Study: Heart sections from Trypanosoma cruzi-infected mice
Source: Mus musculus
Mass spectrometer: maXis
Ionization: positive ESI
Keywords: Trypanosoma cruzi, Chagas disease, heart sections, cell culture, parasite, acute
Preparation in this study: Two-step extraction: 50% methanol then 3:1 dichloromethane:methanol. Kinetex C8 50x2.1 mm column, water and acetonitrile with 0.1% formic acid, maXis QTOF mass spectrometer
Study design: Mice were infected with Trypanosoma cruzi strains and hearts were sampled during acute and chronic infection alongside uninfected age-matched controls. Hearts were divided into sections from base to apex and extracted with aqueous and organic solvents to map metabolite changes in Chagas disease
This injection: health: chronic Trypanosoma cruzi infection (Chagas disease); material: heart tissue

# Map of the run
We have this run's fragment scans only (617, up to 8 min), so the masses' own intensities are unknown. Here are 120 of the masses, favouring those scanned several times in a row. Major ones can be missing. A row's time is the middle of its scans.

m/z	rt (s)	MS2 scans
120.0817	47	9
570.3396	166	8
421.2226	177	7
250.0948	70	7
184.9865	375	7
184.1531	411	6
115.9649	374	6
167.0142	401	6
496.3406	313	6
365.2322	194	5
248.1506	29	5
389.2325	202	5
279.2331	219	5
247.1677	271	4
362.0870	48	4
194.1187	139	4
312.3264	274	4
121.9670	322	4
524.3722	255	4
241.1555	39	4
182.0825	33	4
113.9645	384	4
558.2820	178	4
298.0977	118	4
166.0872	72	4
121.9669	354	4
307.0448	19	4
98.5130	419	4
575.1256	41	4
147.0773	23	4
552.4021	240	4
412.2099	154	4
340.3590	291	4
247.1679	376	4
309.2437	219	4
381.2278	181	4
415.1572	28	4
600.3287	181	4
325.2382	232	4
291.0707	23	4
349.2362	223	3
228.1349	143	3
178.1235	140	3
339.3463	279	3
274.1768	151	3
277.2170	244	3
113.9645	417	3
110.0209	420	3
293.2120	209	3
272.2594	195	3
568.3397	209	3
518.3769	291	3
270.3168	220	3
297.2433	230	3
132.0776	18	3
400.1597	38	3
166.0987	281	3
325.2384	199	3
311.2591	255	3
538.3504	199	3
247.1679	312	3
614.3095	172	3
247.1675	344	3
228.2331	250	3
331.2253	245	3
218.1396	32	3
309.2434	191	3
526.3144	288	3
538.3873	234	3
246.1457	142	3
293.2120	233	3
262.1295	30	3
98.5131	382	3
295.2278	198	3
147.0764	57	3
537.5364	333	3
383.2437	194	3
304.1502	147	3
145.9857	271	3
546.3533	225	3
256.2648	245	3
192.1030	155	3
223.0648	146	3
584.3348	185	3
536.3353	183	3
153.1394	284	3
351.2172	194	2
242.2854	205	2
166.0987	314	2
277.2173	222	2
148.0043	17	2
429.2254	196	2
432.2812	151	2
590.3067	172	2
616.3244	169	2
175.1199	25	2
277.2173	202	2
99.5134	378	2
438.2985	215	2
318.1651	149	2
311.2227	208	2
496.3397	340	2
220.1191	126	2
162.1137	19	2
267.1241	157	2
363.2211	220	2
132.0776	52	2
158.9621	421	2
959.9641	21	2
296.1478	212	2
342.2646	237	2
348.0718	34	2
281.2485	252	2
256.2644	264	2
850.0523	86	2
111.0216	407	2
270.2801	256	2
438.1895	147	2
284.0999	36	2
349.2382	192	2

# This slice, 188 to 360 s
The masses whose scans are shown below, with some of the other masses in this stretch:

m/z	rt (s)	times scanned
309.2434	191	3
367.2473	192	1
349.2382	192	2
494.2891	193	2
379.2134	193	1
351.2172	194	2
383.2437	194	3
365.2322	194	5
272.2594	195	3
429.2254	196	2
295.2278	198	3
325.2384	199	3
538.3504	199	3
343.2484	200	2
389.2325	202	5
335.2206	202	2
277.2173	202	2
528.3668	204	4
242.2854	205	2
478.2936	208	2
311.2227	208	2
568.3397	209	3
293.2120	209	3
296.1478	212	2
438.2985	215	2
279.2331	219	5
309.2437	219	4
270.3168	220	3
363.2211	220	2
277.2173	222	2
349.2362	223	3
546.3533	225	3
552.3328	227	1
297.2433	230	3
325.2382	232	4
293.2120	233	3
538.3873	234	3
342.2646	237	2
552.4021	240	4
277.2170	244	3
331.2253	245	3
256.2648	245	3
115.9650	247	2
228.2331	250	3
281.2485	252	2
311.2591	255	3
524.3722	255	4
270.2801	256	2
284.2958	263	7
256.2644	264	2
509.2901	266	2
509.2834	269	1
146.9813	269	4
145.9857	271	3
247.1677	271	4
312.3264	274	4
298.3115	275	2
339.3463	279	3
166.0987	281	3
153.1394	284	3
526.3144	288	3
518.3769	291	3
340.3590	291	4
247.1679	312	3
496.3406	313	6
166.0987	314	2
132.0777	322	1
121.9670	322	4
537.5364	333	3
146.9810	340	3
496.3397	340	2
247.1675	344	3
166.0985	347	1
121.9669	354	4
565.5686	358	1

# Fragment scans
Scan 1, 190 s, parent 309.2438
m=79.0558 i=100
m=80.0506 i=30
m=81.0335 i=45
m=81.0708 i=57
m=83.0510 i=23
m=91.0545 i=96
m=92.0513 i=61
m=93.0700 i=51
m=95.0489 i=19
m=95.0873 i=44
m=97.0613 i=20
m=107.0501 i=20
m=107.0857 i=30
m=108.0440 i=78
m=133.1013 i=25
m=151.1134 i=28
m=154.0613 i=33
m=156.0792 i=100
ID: Composition C19H33O3+; not identified further. Confidence 0.94.
Peak assignments: 79.0558: C6H7+; 81.0335: C5H5O+; 81.0708: C6H9+; 83.0510: C5H7O+; 91.0545: C7H7+; 93.0700: C7H9+; 95.0489: C6H7O+; 95.0873: C7H11+; 107.0501: C7H7O+; 107.0857: C8H11+; 133.1013: C10H13+; 151.1134: C10H15O+

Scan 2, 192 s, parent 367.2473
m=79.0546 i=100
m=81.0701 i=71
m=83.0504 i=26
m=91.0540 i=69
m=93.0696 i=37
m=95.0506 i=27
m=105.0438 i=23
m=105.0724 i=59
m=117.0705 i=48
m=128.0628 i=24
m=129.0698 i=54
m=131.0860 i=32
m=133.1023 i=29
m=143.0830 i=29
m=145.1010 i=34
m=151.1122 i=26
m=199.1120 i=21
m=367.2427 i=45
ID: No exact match. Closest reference: 13,14-dihydro-15-keto Prostaglandin D1, CCCCCC(=O)CCC1C(=O)CC(O)C1CCCCCCC(=O)O ([M+H-H2O]+ 337.2373), shifted by +30.0106 (+CH2O). That gives C21H35O5+. Treat the relationship as a lead only.
Peak assignments: 79.0546: C6H7+; 81.0701: C6H9+; 83.0504: C5H7O+; 91.0540: C7H7+; 93.0696: C7H9+; 95.0506: C6H7O+; 117.0705: C9H9+; 129.0698: C10H9+; 131.0860: C10H11+; 133.1023: C10H13+; 145.1010: C11H13+; 151.1122: C10H15O+; 199.1120: C14H15O+

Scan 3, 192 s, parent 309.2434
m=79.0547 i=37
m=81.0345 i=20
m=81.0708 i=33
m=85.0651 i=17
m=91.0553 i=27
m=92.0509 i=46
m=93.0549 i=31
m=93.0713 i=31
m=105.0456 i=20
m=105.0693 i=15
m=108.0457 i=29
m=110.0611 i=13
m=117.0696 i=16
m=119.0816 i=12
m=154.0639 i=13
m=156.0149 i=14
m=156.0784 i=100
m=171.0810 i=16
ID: Composition C19H33O3+; not identified further. Confidence 0.94.
Peak assignments: 79.0547: C6H7+; 81.0345: C5H5O+; 81.0708: C6H9+; 85.0651: C5H9O+; 91.0553: C7H7+; 93.0549: C3H9O3+; 93.0713: C7H9+; 117.0696: C9H9+

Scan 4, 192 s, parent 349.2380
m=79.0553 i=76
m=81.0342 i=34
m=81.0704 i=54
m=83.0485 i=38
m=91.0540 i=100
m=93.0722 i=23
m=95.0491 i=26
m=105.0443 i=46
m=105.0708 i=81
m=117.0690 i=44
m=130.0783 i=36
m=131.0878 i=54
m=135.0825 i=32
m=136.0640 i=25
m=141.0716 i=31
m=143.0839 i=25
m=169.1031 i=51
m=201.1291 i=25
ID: Composition C21H33O4+; not identified further. Confidence 1.00.
Ranked candidates for C21H34O5 [M+H-H2O]+: Arbaprostil, CCCCCC(C)(O)C=CC1C(O)CC(=O)C1CC=CCCCC(=O)O (12%); other (88%)
Peak assignments: 79.0553: C6H7+; 81.0342: C5H5O+; 81.0704: C6H9+; 83.0485: C5H7O+; 91.0540: C7H7+; 95.0491: C6H7O+; 105.0708: C8H9+; 131.0878: C10H11+; 135.0825: C9H11O+; 141.0716: C11H9+; 169.1031: C13H13+; 201.1291: C14H17O+

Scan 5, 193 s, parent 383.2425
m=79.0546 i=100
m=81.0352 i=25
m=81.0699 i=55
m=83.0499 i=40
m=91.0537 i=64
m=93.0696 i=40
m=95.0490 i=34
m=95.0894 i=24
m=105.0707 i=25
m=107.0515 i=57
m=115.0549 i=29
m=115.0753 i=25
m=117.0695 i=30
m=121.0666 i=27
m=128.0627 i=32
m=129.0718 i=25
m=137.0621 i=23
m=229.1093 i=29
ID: Composition C21H35O6+; not identified further. This ion alone may not settle the call. Confidence 0.94.
Peak assignments: 79.0546: C6H7+; 81.0352: C5H5O+; 81.0699: C6H9+; 83.0499: C5H7O+; 91.0537: C7H7+; 93.0696: C7H9+; 95.0490: C6H7O+; 105.0707: C8H9+; 115.0549: C9H7+; 115.0753: C6H11O2+; 117.0695: C9H9+; 121.0666: C8H9O+; 129.0718: C10H9+; 137.0621: C8H9O2+; 229.1093: C11H17O5+

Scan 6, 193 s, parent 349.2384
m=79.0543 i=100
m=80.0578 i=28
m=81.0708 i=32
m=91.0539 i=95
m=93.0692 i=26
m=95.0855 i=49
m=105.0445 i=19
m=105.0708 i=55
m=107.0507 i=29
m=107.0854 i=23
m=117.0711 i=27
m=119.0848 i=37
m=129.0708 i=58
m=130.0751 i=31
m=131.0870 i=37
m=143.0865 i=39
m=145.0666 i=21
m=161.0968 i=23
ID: Composition C21H33O4+; not identified further. Confidence 0.99.
Peak assignments: 79.0543: C6H7+; 81.0708: C6H9+; 91.0539: C7H7+; 95.0855: C7H11+; 105.0708: C8H9+; 107.0507: C7H7O+; 107.0854: C8H11+; 117.0711: C9H9+; 129.0708: C10H9+; 131.0870: C10H11+; 143.0865: C11H11+; 145.0666: C10H9O+; 161.0968: C11H13O+

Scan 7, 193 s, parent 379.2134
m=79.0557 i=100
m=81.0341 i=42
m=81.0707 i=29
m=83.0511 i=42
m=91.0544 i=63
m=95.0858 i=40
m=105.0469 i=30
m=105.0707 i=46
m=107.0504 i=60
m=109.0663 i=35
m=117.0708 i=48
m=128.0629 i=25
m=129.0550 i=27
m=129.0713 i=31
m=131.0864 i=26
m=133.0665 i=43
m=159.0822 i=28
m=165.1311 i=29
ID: Ion C21H31O6+, likely [M+H]+ of C21H30O6; structure open. Confidence 0.84.
Peak assignments: 79.0557: C6H7+; 81.0341: C5H5O+; 81.0707: C6H9+; 83.0511: C5H7O+; 91.0544: C7H7+; 95.0858: C7H11+; 105.0707: C8H9+; 107.0504: C7H7O+; 109.0663: C7H9O+; 117.0708: C9H9+; 129.0550: C6H9O3+; 129.0713: C10H9+; 131.0864: C10H11+; 133.0665: C9H9O+; 159.0822: C11H11O+

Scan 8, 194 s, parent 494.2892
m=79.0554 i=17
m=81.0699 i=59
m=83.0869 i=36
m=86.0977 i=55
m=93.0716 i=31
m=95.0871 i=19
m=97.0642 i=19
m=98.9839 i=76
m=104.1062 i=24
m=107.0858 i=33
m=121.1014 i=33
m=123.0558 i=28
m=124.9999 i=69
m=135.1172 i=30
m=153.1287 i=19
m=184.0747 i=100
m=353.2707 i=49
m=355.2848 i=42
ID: Composition C23H45NO8P+; not identified further. Confidence 0.98. Likely class: Glycerophospholipids.
Peak assignments: 79.0554: C6H7+; 81.0699: C6H9+; 83.0869: C6H11+; 86.0977: C5H12N+; 93.0716: C7H9+; 95.0871: C7H11+; 97.0642: C6H9O+; 98.9839: H4O4P+; 107.0858: C8H11+; 121.1014: C9H13+; 124.9999: C2H6O4P+; 135.1172: C10H15+; 153.1287: C10H17O+; 184.0747: C5H15NO4P+; 353.2707: C21H37O4+; 355.2848: C21H39O4+

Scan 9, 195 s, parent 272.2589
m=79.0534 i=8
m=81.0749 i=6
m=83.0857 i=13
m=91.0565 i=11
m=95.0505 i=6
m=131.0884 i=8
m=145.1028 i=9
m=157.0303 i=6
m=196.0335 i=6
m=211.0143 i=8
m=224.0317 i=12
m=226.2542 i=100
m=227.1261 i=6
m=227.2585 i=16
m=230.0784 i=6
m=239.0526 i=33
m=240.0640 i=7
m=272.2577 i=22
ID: Composition C16H34NO2+; not identified further. Confidence 0.93. Likely class: Carboxylic acids and derivatives.
Ranked candidates for C16H33NO2 [M+H]+: 2-(tridecylamino)propanoic acid, CCCCCCCCCCCCCNC(C)C(=O)O (15%); other (85%)
Peak assignments: 83.0857: C6H11+; 95.0505: C6H7O+; 226.2542: C15H32N+; 272.2577: C16H34NO2+ (precursor)

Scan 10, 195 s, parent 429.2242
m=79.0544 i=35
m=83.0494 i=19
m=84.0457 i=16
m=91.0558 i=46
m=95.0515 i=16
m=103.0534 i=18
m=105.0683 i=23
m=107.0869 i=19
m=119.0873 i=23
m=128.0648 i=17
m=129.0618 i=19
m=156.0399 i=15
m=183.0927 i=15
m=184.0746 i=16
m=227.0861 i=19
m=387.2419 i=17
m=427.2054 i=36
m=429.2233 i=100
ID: Fragments with one fitting formula: 119.0873 C9H11+, 107.0869 C8H11+, 91.0558 C7H7+, 84.0457 C4H6NO+. Formula: undetermined. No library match.

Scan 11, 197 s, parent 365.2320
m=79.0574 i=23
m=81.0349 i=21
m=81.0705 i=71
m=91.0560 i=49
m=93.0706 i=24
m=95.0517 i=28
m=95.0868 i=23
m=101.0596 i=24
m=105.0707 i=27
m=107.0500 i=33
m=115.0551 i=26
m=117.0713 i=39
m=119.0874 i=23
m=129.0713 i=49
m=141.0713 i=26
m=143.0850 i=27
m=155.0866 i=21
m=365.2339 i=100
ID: Composition C21H33O5+; not identified further. Confidence 0.98.
Peak assignments: 81.0349: C5H5O+; 81.0705: C6H9+; 91.0560: C7H7+; 93.0706: C7H9+; 95.0868: C7H11+; 101.0596: C5H9O2+; 105.0707: C8H9+; 107.0500: C7H7O+; 115.0551: C9H7+; 117.0713: C9H9+; 119.0874: C9H11+; 129.0713: C10H9+; 141.0713: C11H9+; 155.0866: C12H11+; 365.2339: C21H33O5+ (precursor)

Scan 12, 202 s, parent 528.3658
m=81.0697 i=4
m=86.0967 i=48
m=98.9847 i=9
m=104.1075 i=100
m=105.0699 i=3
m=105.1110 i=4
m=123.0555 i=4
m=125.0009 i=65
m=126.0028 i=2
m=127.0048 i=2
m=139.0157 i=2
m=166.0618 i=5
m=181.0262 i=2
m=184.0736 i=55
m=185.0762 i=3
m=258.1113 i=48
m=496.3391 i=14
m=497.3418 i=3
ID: Fragments with one fitting formula: 104.1075 C5H14NO+, 86.0967 C5H12N+. Formula: undetermined. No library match.

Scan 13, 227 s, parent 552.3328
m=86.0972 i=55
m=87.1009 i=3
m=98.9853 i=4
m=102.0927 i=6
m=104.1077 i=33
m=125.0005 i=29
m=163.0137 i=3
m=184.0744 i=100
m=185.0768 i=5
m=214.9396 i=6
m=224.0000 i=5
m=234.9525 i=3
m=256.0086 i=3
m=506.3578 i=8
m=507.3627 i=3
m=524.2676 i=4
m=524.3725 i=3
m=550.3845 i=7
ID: Tentatively the lipid PC 18:1;O (C26H50NO9P, [M+H]+). Confidence 0.72.
Peak assignments: 86.0972: C5H12N+; 98.9853: H4O4P+; 102.0927: C5H12NO+; 104.1077: C5H14NO+; 125.0005: C2H6O4P+; 184.0744: C5H15NO4P+

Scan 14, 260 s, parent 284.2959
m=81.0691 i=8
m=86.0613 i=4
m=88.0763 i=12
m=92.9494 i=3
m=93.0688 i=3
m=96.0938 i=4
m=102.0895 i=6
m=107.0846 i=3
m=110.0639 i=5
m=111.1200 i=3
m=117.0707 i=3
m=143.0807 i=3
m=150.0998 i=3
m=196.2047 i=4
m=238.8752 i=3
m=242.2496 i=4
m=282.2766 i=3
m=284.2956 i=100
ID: Tentative composition C18H38NO+.

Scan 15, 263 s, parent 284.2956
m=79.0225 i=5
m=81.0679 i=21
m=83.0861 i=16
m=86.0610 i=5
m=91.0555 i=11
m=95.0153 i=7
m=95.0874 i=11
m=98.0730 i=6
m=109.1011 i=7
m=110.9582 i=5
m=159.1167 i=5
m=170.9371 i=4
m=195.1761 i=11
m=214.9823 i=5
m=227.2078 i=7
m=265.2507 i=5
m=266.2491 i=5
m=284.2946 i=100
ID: Tentative composition C18H38NO+.

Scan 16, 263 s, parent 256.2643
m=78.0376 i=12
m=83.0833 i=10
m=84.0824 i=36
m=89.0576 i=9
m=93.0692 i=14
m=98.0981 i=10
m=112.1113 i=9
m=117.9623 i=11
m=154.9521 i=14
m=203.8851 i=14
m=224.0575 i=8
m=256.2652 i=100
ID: Tentative composition C16H34NO+.

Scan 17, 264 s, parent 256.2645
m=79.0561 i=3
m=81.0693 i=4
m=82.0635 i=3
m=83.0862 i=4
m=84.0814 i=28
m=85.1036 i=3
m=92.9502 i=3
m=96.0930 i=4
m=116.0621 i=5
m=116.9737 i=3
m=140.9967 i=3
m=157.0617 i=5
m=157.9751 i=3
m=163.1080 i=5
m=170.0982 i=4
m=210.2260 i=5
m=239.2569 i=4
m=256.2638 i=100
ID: Tentative composition C16H34NO+. Confidence 0.74.
Peak assignments: 79.0561: C6H7+; 81.0693: C6H9+; 83.0862: C6H11+; 84.0814: C5H10N+; 256.2638: C16H34NO+ (precursor)

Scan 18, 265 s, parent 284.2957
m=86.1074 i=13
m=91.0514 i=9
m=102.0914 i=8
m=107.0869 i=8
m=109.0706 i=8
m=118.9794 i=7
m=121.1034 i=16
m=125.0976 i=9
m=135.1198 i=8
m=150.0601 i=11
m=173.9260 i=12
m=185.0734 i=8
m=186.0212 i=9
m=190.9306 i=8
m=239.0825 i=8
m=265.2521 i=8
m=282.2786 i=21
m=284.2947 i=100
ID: Tentative composition C18H38NO+.

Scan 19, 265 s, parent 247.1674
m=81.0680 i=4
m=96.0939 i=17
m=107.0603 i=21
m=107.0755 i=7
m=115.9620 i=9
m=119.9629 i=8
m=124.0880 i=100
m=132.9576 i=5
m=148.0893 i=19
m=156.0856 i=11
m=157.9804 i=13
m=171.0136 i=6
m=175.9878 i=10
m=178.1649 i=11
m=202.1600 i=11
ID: Composition C12H19N6+; not identified further. A better scan would help confirm this. Confidence 0.98.
Peak assignments: 107.0603: C6H7N2+; 124.0880: C6H10N3+; 148.0893: C8H10N3+

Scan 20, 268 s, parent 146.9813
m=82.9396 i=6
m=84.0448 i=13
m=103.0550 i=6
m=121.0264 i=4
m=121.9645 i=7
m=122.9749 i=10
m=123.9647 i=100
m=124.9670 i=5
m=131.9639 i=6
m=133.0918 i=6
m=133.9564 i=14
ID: Likely inorganic or metal-containing ion. Confidence 0.80.

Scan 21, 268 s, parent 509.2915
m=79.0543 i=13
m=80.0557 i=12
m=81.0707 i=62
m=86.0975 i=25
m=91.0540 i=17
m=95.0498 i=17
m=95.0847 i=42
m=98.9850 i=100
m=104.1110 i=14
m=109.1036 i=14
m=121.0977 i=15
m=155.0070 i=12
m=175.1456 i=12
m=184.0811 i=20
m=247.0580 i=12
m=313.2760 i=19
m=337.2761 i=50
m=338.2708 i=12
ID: Fragments with one fitting formula: 86.0975 C5H12N+, 81.0707 C6H9+. Formula: undetermined. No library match.

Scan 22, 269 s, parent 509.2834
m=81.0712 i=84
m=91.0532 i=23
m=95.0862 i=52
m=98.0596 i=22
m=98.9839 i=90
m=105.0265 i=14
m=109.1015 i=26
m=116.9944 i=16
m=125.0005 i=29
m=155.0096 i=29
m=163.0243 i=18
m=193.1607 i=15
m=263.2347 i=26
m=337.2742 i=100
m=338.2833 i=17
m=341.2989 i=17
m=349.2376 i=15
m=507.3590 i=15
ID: Fragments with one fitting formula: 95.0862 C7H11+, 81.0712 C6H9+. Formula candidates: C24H42N2NaO8+, score 0.16. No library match.

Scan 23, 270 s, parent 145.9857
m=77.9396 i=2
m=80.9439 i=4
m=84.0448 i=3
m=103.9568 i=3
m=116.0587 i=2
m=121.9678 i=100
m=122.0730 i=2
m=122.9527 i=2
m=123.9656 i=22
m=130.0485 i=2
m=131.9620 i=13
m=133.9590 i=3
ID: Likely inorganic or metal-containing ion. Confidence 0.80.

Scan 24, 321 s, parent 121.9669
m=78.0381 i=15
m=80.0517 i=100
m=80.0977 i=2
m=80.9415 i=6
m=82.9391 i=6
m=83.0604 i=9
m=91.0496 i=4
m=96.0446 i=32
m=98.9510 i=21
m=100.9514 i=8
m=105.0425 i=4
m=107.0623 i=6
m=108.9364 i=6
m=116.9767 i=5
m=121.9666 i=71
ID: Likely inorganic or metal-containing ion. A better scan would help confirm this. Confidence 0.75.

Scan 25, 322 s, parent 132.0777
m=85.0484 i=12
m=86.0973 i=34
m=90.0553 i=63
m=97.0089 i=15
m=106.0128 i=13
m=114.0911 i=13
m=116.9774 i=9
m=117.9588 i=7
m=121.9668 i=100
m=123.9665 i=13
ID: Tentative composition C4H10N3O2+. A better scan would help confirm this. Some main peaks are unassigned, so the spectrum may be mixed.

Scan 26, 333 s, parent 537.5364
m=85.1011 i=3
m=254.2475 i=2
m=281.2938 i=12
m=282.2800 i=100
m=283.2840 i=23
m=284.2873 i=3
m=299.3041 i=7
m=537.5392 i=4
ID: [M+H]+ of C34H68N2O2; a weak lead is N-[2-(hexadecanoylamino)ethyl]hexadecanamide, CCCCCCCCCCCCCCCC(=O)NCCNC(=O)CCCCCCCCCCCCCCC or something close to it. Confidence 0.68.
Peak assignments: 282.2800: C18H36NO+; 537.5392: C34H69N2O2+ (precursor)

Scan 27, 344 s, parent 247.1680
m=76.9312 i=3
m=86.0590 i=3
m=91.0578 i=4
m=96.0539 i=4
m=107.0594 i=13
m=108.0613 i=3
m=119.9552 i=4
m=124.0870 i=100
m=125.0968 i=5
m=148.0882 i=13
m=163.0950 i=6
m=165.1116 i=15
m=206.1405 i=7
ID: Composition C12H19N6+; not identified further. A better scan would help confirm this. Confidence 0.96.
Peak assignments: 124.0870: C6H10N3+; 148.0882: C8H10N3+; 206.1405: C10H16N5+

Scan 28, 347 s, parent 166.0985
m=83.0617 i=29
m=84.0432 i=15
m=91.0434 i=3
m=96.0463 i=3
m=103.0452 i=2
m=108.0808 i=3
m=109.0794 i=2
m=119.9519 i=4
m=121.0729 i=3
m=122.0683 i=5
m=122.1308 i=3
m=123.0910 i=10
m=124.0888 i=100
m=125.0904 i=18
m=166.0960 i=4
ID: Ion C8H12N3O+, likely [M+H]+ of C8H11N3O; structure open. A better scan would help confirm this. Confidence 0.84.
Peak assignments: 83.0617: C4H7N2+; 124.0888: C6H10N3+

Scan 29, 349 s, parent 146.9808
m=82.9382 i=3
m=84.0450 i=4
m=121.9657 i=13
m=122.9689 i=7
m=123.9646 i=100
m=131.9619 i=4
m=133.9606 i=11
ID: Likely inorganic or metal-containing ion. Confidence 0.80.

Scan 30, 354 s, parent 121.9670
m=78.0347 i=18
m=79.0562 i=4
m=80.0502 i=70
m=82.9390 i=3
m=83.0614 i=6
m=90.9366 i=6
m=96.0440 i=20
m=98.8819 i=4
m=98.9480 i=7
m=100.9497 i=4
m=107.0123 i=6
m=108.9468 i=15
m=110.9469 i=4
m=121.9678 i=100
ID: Likely inorganic or metal-containing ion. A better scan would help confirm this. Confidence 0.77.

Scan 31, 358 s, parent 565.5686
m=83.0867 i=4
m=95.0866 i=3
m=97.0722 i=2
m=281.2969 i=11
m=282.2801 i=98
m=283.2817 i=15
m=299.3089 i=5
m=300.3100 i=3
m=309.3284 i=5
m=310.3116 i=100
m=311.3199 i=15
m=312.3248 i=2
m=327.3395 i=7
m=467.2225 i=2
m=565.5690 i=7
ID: Likely N-[2-(hexadecanoylamino)ethyl]octadecanamide, CCCCCCCCCCCCCCCCCC(=O)NCCNC(=O)CCCCCCCCCCCCCCC or a close isomer (C36H72N2O2, [M+H]+). Confidence 0.72.
Peak assignments: 83.0867: C6H11+; 281.2969: C18H37N2+; 282.2801: C18H36NO+; 299.3089: C18H39N2O+; 309.3284: C20H41N2+; 310.3116: C20H40NO+; 327.3395: C20H43N2O+; 565.5690: C36H73N2O2+ (precursor)

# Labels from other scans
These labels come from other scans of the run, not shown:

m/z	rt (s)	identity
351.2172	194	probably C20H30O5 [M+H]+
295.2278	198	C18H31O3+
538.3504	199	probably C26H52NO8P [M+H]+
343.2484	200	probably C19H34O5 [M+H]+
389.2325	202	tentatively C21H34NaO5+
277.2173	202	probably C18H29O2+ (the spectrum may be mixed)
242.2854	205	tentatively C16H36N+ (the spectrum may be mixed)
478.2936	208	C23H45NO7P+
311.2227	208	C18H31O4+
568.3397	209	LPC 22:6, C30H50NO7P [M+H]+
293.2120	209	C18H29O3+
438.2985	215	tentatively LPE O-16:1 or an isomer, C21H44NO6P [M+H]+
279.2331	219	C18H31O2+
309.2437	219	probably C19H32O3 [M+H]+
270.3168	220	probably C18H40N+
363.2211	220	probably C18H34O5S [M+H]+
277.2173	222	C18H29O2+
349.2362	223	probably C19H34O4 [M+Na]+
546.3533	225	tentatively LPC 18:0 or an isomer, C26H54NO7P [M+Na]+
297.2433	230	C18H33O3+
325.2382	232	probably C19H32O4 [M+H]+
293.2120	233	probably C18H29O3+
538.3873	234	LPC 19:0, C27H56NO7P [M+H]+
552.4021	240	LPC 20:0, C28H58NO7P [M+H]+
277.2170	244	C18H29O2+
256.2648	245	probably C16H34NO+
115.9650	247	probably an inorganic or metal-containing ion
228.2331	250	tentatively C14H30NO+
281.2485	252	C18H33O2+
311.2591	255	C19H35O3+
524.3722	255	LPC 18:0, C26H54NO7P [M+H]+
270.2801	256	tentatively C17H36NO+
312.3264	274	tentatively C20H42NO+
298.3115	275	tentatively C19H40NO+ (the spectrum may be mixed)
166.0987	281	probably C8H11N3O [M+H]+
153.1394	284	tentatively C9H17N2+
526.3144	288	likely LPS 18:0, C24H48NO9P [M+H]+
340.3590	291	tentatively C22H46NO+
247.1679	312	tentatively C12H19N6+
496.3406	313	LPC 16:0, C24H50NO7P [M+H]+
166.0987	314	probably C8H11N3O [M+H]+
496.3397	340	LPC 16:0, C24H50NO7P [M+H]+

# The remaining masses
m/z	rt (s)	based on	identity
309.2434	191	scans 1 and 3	C19H33O3+
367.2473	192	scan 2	C21H35O5+
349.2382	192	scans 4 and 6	C21H33O4+
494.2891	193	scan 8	C23H45NO8P+
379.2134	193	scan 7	probably C21H30O6 [M+H]+
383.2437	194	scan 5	probably C21H35O6+
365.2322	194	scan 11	C21H33O5+
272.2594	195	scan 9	C16H34NO2+
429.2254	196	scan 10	not assigned
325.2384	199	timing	probably [M+H-H2O]+ of the molecule that gives 343.2484 (C19H34O5)
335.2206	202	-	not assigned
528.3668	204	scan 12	not assigned
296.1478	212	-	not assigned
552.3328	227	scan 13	tentatively PC 18:1;O, C26H50NO9P [M+H]+
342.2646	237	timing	probably [M+NH4]+ of the molecule that gives 325.2382 (C19H32O4)
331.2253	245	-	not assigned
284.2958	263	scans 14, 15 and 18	tentatively C18H38NO+
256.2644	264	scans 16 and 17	tentatively C16H34NO+
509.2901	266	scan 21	not assigned
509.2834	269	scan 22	not assigned
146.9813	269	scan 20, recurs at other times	probably an inorganic or metal-containing ion (perhaps background, or a peak's tail)
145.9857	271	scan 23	probably an inorganic or metal-containing ion
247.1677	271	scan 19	probably C12H19N6+
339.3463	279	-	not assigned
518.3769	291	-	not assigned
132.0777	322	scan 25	tentatively C4H10N3O2+ (the spectrum may be mixed)
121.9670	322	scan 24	probably an inorganic or metal-containing ion
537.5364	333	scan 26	tentatively N-[2-(hexadecanoylamino)ethyl]hexadecanamide or an isomer, C34H68N2O2 [M+H]+, usually a lab contaminant
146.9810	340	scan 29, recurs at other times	probably an inorganic or metal-containing ion (perhaps background, or a peak's tail)
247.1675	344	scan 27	probably C12H19N6+
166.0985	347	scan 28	probably C8H11N3O [M+H]+
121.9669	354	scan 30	probably an inorganic or metal-containing ion
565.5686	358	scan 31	likely N-[2-(hexadecanoylamino)ethyl]octadecanamide or an isomer, C36H72N2O2 [M+H]+, usually a lab contaminant

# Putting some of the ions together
- At 200 s, 2 masses probably come from one molecule, C19H34O5: 343.2484 [M+H]+ and 325.2384 [M+H-H2O]+.
- At 232 s, 2 masses probably come from one molecule, C19H32O4: 325.2382 [M+H]+ and 342.2646 [M+NH4]+.